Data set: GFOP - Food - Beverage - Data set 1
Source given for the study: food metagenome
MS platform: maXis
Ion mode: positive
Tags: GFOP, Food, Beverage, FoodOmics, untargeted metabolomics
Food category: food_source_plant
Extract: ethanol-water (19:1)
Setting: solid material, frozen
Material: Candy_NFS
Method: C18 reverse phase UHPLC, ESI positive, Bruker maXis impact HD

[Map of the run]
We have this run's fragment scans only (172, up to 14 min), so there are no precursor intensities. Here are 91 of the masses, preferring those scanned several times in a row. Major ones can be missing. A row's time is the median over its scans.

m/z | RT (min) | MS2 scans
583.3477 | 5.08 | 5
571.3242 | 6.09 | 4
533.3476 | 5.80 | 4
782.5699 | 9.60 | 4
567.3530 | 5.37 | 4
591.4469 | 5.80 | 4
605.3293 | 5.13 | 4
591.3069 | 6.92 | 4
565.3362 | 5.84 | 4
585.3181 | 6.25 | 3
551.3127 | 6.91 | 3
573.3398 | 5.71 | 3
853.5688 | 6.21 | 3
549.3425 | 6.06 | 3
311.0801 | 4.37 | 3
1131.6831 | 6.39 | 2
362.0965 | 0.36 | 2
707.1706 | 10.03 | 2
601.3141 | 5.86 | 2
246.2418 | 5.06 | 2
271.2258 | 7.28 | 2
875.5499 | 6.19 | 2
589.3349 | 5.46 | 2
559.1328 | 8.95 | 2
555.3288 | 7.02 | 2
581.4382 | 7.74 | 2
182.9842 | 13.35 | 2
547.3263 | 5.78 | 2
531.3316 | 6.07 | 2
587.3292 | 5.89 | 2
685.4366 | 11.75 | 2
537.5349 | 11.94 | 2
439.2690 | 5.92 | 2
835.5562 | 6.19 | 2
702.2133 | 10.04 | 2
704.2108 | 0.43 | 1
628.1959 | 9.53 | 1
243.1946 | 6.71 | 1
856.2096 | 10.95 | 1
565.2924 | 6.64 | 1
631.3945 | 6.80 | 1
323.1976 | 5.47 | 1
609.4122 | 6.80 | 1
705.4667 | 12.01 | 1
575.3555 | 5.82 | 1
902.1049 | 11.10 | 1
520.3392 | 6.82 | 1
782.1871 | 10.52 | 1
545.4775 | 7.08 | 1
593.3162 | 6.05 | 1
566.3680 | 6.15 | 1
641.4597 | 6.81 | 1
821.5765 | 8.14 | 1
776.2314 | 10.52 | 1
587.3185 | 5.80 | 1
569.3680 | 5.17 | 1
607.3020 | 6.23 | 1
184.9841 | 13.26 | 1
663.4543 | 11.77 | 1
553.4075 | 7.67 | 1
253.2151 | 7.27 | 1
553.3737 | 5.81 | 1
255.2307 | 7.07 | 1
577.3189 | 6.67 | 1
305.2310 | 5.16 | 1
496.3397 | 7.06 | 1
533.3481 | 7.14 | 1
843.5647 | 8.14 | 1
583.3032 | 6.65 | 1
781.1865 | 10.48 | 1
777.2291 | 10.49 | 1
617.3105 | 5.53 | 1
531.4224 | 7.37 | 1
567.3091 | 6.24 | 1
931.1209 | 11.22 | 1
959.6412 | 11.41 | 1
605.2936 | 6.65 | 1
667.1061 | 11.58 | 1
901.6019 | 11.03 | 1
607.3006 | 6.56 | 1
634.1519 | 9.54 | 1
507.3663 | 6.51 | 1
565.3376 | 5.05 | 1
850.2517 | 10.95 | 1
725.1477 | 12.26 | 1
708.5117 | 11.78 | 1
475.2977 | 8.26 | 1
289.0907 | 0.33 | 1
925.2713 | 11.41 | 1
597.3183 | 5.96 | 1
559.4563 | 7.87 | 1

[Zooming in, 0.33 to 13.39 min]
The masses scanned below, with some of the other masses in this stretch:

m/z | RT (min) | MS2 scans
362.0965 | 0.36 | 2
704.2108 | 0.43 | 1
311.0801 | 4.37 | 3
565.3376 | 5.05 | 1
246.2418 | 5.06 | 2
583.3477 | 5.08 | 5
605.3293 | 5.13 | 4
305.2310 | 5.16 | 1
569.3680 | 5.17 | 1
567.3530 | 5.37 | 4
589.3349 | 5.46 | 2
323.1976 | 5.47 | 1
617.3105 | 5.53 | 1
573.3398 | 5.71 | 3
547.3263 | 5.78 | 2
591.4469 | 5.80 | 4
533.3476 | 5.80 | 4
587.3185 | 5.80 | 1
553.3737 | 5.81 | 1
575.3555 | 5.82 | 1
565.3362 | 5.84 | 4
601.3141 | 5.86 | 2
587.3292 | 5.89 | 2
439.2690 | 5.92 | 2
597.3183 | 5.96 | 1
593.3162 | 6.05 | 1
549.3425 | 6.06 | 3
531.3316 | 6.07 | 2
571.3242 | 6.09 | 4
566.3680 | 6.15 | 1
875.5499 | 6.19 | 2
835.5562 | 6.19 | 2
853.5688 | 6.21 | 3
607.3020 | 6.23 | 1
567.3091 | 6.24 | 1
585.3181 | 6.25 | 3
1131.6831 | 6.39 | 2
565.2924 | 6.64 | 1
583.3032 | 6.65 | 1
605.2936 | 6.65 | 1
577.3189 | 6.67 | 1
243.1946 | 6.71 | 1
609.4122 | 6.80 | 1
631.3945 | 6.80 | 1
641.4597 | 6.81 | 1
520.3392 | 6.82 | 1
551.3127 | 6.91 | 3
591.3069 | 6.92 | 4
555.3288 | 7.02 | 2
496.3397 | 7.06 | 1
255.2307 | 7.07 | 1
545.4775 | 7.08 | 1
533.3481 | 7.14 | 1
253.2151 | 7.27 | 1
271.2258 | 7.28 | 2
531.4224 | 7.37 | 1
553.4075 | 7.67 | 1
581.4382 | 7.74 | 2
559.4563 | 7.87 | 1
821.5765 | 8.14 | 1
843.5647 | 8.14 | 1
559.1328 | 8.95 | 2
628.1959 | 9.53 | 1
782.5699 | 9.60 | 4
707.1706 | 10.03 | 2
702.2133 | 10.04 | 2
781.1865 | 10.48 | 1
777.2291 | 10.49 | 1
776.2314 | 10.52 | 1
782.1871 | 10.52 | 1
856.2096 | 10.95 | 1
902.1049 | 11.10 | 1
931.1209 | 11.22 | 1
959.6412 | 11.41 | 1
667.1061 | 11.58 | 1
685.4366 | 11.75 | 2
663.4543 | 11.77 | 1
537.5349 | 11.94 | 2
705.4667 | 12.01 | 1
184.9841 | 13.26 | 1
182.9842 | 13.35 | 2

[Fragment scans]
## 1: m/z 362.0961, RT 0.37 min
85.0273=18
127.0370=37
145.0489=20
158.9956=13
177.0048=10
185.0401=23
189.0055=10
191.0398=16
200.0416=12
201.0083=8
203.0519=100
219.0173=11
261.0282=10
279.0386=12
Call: Precursor loses C6H10O5 to 200.0416. By mass alone: 85.0273 C4H5O2+.

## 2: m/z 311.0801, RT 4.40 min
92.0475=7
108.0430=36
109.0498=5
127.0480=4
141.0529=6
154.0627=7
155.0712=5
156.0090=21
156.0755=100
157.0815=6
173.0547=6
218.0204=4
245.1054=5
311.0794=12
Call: Likely Sulfadimethoxine, COc1cc(NS(=O)(=O)c2ccc(N)cc2)nc(OC)n1 (C12H14N4O4S, [M+H]+). Class: Benzene and substituted derivatives.
Possible structures for C12H14N4O4S [M+H]+ (probability):
- Sulfadimethoxine, COc1cc(NS(=O)(=O)c2ccc(N)cc2)nc(OC)n1 (78%)
- sulphamoprine, COc1cc(OC)nc(NS(=O)(=O)c2ccc(N)cc2)n1 (9%)
- Sulfadoxine, COc1ncnc(NS(=O)(=O)c2ccc(N)cc2)c1OC (5%)
- none of these (8%)

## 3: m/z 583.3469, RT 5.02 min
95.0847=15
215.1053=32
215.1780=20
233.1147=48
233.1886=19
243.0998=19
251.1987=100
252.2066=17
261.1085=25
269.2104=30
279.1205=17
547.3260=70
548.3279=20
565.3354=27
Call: Tentative composition C31H51O10+. A better scan would help confirm this.

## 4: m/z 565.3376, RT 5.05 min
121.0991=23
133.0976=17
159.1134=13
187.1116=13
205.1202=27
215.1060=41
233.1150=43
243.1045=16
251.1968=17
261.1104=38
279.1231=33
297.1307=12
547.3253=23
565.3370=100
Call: No annotation.

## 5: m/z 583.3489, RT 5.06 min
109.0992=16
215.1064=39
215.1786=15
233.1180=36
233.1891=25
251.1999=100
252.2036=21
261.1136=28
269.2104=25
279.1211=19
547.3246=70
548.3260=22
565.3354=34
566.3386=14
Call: Precursor loses 2 H2O to 547.3246. Tentative composition C31H51O10+. A better scan would help confirm this.

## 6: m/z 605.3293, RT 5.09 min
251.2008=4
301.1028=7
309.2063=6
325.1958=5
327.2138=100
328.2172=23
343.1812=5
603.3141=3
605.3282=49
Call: Tentative composition C31H50NaO10+. This ion alone may not settle the call.

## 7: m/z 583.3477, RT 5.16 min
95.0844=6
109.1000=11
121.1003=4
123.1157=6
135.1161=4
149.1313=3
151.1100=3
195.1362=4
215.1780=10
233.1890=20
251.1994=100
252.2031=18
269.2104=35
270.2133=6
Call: Tentative composition C31H51O10+.

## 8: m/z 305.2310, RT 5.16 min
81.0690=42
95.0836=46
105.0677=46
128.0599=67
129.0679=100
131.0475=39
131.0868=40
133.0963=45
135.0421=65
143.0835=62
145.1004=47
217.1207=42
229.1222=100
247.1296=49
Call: By mass alone: 81.0690 C6H9+.

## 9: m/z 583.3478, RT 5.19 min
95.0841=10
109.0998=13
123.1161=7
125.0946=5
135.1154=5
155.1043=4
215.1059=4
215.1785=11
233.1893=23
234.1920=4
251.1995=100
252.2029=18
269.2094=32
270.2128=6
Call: Tentative composition C31H51O10+.

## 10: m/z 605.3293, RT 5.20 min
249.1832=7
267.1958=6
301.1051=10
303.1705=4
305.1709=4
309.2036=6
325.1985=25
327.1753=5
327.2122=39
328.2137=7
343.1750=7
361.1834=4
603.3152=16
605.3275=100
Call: Tentative composition C31H50NaO10+. This ion alone may not settle the call.

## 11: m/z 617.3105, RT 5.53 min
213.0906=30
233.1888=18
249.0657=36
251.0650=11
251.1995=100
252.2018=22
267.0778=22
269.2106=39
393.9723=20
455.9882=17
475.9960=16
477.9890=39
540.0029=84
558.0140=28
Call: No annotation.

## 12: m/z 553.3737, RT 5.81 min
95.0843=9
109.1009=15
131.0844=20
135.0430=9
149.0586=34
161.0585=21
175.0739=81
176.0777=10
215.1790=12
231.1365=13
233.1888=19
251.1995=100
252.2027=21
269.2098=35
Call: Ion C31H53O8+, likely [M+H]+ of C31H52O8; structure open.

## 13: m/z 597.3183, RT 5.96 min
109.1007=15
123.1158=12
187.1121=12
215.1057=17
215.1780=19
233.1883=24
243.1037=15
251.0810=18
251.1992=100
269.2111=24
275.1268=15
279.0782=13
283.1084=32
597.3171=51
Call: By mass alone: 123.1158 C9H15+, 109.1007 C8H13+.

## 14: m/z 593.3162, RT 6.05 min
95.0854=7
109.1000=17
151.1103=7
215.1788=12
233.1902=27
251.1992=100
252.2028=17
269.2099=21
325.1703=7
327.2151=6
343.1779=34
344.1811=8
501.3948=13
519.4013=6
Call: Precursor loses C12H20O10 to 269.2099. Tentative composition C28H49O13+.

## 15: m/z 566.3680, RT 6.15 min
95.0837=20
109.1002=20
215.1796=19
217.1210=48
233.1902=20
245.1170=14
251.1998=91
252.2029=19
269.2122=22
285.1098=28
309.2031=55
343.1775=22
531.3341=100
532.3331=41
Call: Tentative composition C31H52NO8+. This ion alone may not settle the call.

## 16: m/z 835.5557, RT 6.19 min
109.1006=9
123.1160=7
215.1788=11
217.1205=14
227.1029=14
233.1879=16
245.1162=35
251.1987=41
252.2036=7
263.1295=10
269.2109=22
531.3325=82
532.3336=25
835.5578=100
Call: By mass alone: 123.1160 C9H15+, 109.1006 C8H13+.

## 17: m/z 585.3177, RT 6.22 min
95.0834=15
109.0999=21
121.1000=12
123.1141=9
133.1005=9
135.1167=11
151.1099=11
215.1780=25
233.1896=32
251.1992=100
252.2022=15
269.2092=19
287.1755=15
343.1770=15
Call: By mass alone: 133.1005 C10H13+, 121.1000 C9H13+, 109.0999 C8H13+.

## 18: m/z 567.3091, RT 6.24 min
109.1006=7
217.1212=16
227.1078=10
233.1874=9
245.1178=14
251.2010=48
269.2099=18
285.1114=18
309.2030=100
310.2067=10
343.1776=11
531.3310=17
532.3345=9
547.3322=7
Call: By mass alone: 109.1006 C8H13+.

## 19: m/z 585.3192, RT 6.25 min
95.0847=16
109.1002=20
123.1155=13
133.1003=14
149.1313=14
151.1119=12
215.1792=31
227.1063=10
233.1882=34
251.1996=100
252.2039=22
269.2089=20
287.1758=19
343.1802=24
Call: By mass alone: 149.1313 C11H17+, 133.1003 C10H13+, 123.1155 C9H15+, 109.1002 C8H13+, 95.0847 C7H11+.

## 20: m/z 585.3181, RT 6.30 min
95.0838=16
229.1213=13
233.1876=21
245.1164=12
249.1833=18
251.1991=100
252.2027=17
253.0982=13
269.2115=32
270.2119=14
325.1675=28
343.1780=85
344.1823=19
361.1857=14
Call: By mass alone: 95.0838 C7H11+.

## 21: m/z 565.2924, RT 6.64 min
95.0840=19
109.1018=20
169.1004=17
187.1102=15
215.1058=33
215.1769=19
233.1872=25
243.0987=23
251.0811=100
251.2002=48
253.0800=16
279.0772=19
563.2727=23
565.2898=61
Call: By mass alone: 169.1004 C13H13+, 95.0840 C7H11+.

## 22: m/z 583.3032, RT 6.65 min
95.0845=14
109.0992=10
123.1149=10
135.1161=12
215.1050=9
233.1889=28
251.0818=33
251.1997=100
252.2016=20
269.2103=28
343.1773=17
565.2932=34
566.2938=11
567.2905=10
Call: C28H37F2N10O2+ fits the precursor's mass; [M+H]+ of C28H36F2N10O2. Structure not assigned.

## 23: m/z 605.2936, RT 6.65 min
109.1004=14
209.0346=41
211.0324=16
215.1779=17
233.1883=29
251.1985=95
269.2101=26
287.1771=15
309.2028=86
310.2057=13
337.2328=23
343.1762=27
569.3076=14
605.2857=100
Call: By mass alone: 109.1004 C8H13+.

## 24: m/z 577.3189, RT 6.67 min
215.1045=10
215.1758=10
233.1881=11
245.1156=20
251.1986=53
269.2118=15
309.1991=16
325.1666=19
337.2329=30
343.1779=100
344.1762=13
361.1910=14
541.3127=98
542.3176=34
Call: Unassigned.

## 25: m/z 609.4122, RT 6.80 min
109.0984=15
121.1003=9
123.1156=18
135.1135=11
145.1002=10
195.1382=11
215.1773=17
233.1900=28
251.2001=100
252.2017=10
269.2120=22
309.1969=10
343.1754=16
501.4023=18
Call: By mass alone: 145.1002 C11H13+, 123.1156 C9H15+, 121.1003 C9H13+.

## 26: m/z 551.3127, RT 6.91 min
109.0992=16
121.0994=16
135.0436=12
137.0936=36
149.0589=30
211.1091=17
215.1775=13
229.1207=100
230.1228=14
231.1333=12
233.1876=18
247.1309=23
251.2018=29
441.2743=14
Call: Tentative composition C28H49NaO7P+. This ion alone may not settle the call.

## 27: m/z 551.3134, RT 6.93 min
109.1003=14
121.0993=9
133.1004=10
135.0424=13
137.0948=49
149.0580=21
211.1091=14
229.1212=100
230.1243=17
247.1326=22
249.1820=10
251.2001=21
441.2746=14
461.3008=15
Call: By mass alone: 133.1004 C10H13+, 121.0993 C9H13+, 109.1003 C8H13+.

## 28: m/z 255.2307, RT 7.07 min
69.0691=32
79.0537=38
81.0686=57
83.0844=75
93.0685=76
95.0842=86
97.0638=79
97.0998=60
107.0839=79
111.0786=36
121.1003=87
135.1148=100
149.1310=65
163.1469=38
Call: Composition C16H31O2+; not identified further. Class: Fatty Acyls.

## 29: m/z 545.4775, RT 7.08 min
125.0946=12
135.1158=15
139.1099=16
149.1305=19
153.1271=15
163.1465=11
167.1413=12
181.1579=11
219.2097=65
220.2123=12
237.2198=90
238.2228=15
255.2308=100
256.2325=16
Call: Composition C32H65O6+; not identified further. Class: Fatty Acyls.

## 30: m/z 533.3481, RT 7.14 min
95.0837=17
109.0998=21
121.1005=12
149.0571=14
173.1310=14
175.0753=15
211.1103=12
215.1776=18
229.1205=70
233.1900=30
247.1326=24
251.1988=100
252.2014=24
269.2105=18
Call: Tentative composition C31H49O7+.

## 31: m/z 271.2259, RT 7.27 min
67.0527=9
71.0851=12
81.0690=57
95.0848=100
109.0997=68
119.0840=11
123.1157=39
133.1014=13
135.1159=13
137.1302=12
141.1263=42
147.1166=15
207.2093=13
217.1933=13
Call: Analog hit: 8-hydroxy-8-(3-octyloxiran-2-yl)octanoic acid | CCCCCCCCC1OC1C(O)CCCCCCC(=O)O | [M+H]+ | delta -44.0262 | -C2H4O. Formula C16H30O3, [M+H]+. The scaffold is a hypothesis.

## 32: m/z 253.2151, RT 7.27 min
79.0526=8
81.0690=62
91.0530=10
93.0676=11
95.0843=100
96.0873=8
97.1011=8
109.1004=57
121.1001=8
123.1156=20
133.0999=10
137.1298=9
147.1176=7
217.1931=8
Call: Elutes with scan 31, and the two masses fit one molecule, C16H30O3, as [M+H]+ there and [M+H-H2O]+ here. The ion is then C16H29O2+.

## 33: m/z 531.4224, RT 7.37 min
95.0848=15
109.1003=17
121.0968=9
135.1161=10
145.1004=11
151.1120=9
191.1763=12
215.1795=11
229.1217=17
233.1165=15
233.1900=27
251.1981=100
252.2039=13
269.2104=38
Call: By mass alone: 145.1004 C11H13+, 135.1161 C10H15+, 109.1003 C8H13+, 95.0848 C7H11+.

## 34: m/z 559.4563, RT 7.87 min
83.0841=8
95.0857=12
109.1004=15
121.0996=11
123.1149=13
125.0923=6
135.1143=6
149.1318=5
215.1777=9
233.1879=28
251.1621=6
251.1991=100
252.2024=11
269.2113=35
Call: By mass alone: 149.1318 C11H17+, 123.1149 C9H15+, 121.0996 C9H13+, 109.1004 C8H13+, 83.0841 C6H11+.

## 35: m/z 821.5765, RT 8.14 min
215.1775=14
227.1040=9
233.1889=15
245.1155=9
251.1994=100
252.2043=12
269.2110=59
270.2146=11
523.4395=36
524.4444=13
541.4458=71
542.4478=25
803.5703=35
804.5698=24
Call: No confident match or formula.

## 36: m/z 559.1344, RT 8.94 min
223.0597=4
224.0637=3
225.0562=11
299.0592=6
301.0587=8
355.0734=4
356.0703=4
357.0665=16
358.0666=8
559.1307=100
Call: Reads as siloxane background ion. A better scan would help confirm this.

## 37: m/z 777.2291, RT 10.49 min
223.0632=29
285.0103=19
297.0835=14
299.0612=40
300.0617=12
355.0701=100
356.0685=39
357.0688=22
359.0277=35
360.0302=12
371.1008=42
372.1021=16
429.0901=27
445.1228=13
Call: Reads as siloxane background ion.

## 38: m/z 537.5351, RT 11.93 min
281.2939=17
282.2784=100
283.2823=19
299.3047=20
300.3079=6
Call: Tentative composition C34H69N2O2+. A better scan would help confirm this.

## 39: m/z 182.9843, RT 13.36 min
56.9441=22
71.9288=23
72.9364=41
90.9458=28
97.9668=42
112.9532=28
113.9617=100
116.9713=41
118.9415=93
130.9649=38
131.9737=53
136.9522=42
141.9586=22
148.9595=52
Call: Reads as inorganic or metal-containing ion.

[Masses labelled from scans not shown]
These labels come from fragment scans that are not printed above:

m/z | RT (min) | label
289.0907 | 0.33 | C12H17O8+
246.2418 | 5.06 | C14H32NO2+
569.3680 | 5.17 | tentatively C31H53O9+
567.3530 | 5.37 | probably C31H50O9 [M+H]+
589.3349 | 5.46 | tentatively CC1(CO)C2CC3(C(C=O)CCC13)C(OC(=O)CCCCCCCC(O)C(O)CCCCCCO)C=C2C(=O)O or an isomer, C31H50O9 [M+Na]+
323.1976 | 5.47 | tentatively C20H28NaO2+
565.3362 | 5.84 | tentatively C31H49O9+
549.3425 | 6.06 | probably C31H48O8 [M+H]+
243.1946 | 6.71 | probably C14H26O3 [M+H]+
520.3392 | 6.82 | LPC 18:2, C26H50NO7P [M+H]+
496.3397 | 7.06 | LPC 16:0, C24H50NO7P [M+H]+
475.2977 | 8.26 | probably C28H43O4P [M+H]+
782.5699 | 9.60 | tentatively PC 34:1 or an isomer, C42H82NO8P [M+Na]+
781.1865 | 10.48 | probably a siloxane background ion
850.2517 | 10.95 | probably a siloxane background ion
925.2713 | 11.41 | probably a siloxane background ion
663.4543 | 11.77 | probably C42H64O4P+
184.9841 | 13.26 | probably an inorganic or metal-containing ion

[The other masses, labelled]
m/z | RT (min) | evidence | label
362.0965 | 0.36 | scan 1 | unassigned
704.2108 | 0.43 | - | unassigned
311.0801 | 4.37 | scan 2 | likely Sulfadimethoxine, C12H14N4O4S [M+H]+, often an added standard
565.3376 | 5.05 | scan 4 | unassigned
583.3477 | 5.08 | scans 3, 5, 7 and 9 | tentatively C31H51O10+
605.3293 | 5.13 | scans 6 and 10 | tentatively C31H50NaO10+
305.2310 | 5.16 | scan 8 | unassigned
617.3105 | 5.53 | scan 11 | unassigned
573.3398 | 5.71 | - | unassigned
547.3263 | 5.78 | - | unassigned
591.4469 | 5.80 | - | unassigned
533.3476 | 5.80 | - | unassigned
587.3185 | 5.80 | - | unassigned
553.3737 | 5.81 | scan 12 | probably C31H52O8 [M+H]+
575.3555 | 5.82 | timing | probably [M+Na]+ of the molecule that gives 553.3737 (C31H52O8)
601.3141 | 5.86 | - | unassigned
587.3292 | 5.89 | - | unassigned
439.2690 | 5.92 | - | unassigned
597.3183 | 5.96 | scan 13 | unassigned
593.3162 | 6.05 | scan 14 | tentatively C28H49O13+
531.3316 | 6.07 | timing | probably [M+H-H2O]+ of the molecule that gives 549.3425 (C31H48O8)
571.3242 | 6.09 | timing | probably [M+Na]+ of the molecule that gives 549.3425 (C31H48O8)
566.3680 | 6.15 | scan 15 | tentatively C31H52NO8+
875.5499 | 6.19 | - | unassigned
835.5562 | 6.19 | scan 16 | unassigned
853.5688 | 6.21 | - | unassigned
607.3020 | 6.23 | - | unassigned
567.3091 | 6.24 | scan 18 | unassigned
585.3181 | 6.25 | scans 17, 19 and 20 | unassigned
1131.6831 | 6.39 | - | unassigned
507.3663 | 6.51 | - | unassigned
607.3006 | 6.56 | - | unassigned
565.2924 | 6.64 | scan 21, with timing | probably [M+H-H2O]+ of the molecule that gives 583.3032 (C28H36F2N10O2)
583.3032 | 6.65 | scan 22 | probably C28H36F2N10O2 [M+H]+
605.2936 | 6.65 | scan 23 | unassigned
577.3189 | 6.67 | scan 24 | unassigned
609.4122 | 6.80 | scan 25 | unassigned
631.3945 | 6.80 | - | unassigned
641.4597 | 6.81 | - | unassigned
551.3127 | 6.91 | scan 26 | tentatively C28H49NaO7P+
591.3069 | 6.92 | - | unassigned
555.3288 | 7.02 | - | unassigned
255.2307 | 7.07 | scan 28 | C16H31O2+
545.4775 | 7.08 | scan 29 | C32H65O6+
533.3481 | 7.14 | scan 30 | tentatively C31H49O7+
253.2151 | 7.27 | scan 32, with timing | probably [M+H-H2O]+ of the molecule that gives 271.2258 (C16H30O3)
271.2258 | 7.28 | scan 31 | probably C16H30O3 [M+H]+
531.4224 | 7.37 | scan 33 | unassigned
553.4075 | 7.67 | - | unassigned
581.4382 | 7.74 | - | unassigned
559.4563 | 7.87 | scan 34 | unassigned
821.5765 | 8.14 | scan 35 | unassigned
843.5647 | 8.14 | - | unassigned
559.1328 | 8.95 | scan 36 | probably a siloxane background ion
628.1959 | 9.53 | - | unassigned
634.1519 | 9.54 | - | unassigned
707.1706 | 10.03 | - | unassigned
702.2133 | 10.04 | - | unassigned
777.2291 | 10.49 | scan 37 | probably a siloxane background ion
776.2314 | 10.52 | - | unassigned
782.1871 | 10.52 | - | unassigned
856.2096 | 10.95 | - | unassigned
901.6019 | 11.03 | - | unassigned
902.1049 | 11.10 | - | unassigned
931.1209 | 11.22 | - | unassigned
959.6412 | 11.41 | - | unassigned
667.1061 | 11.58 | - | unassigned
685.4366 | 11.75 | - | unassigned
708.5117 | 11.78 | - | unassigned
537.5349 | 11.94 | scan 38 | tentatively C34H69N2O2+
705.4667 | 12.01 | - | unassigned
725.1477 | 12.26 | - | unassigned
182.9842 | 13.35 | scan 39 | probably an inorganic or metal-containing ion

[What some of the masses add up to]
- At 5.81 min, 2 masses probably come from one molecule, C31H52O8: 553.3737 [M+H]+ and 575.3555 [M+Na]+.
- At 6.06 min, 3 masses probably come from one molecule, C31H48O8: 549.3425 [M+H]+, 571.3242 [M+Na]+ and 531.3316 [M+H-H2O]+.
- At 6.65 min, 2 masses probably come from one molecule, C28H36F2N10O2: 583.3032 [M+H]+ and 565.2924 [M+H-H2O]+.
- At 7.28 min, 2 masses probably come from one molecule, C16H30O3: 271.2258 [M+H]+ and 253.2151 [M+H-H2O]+.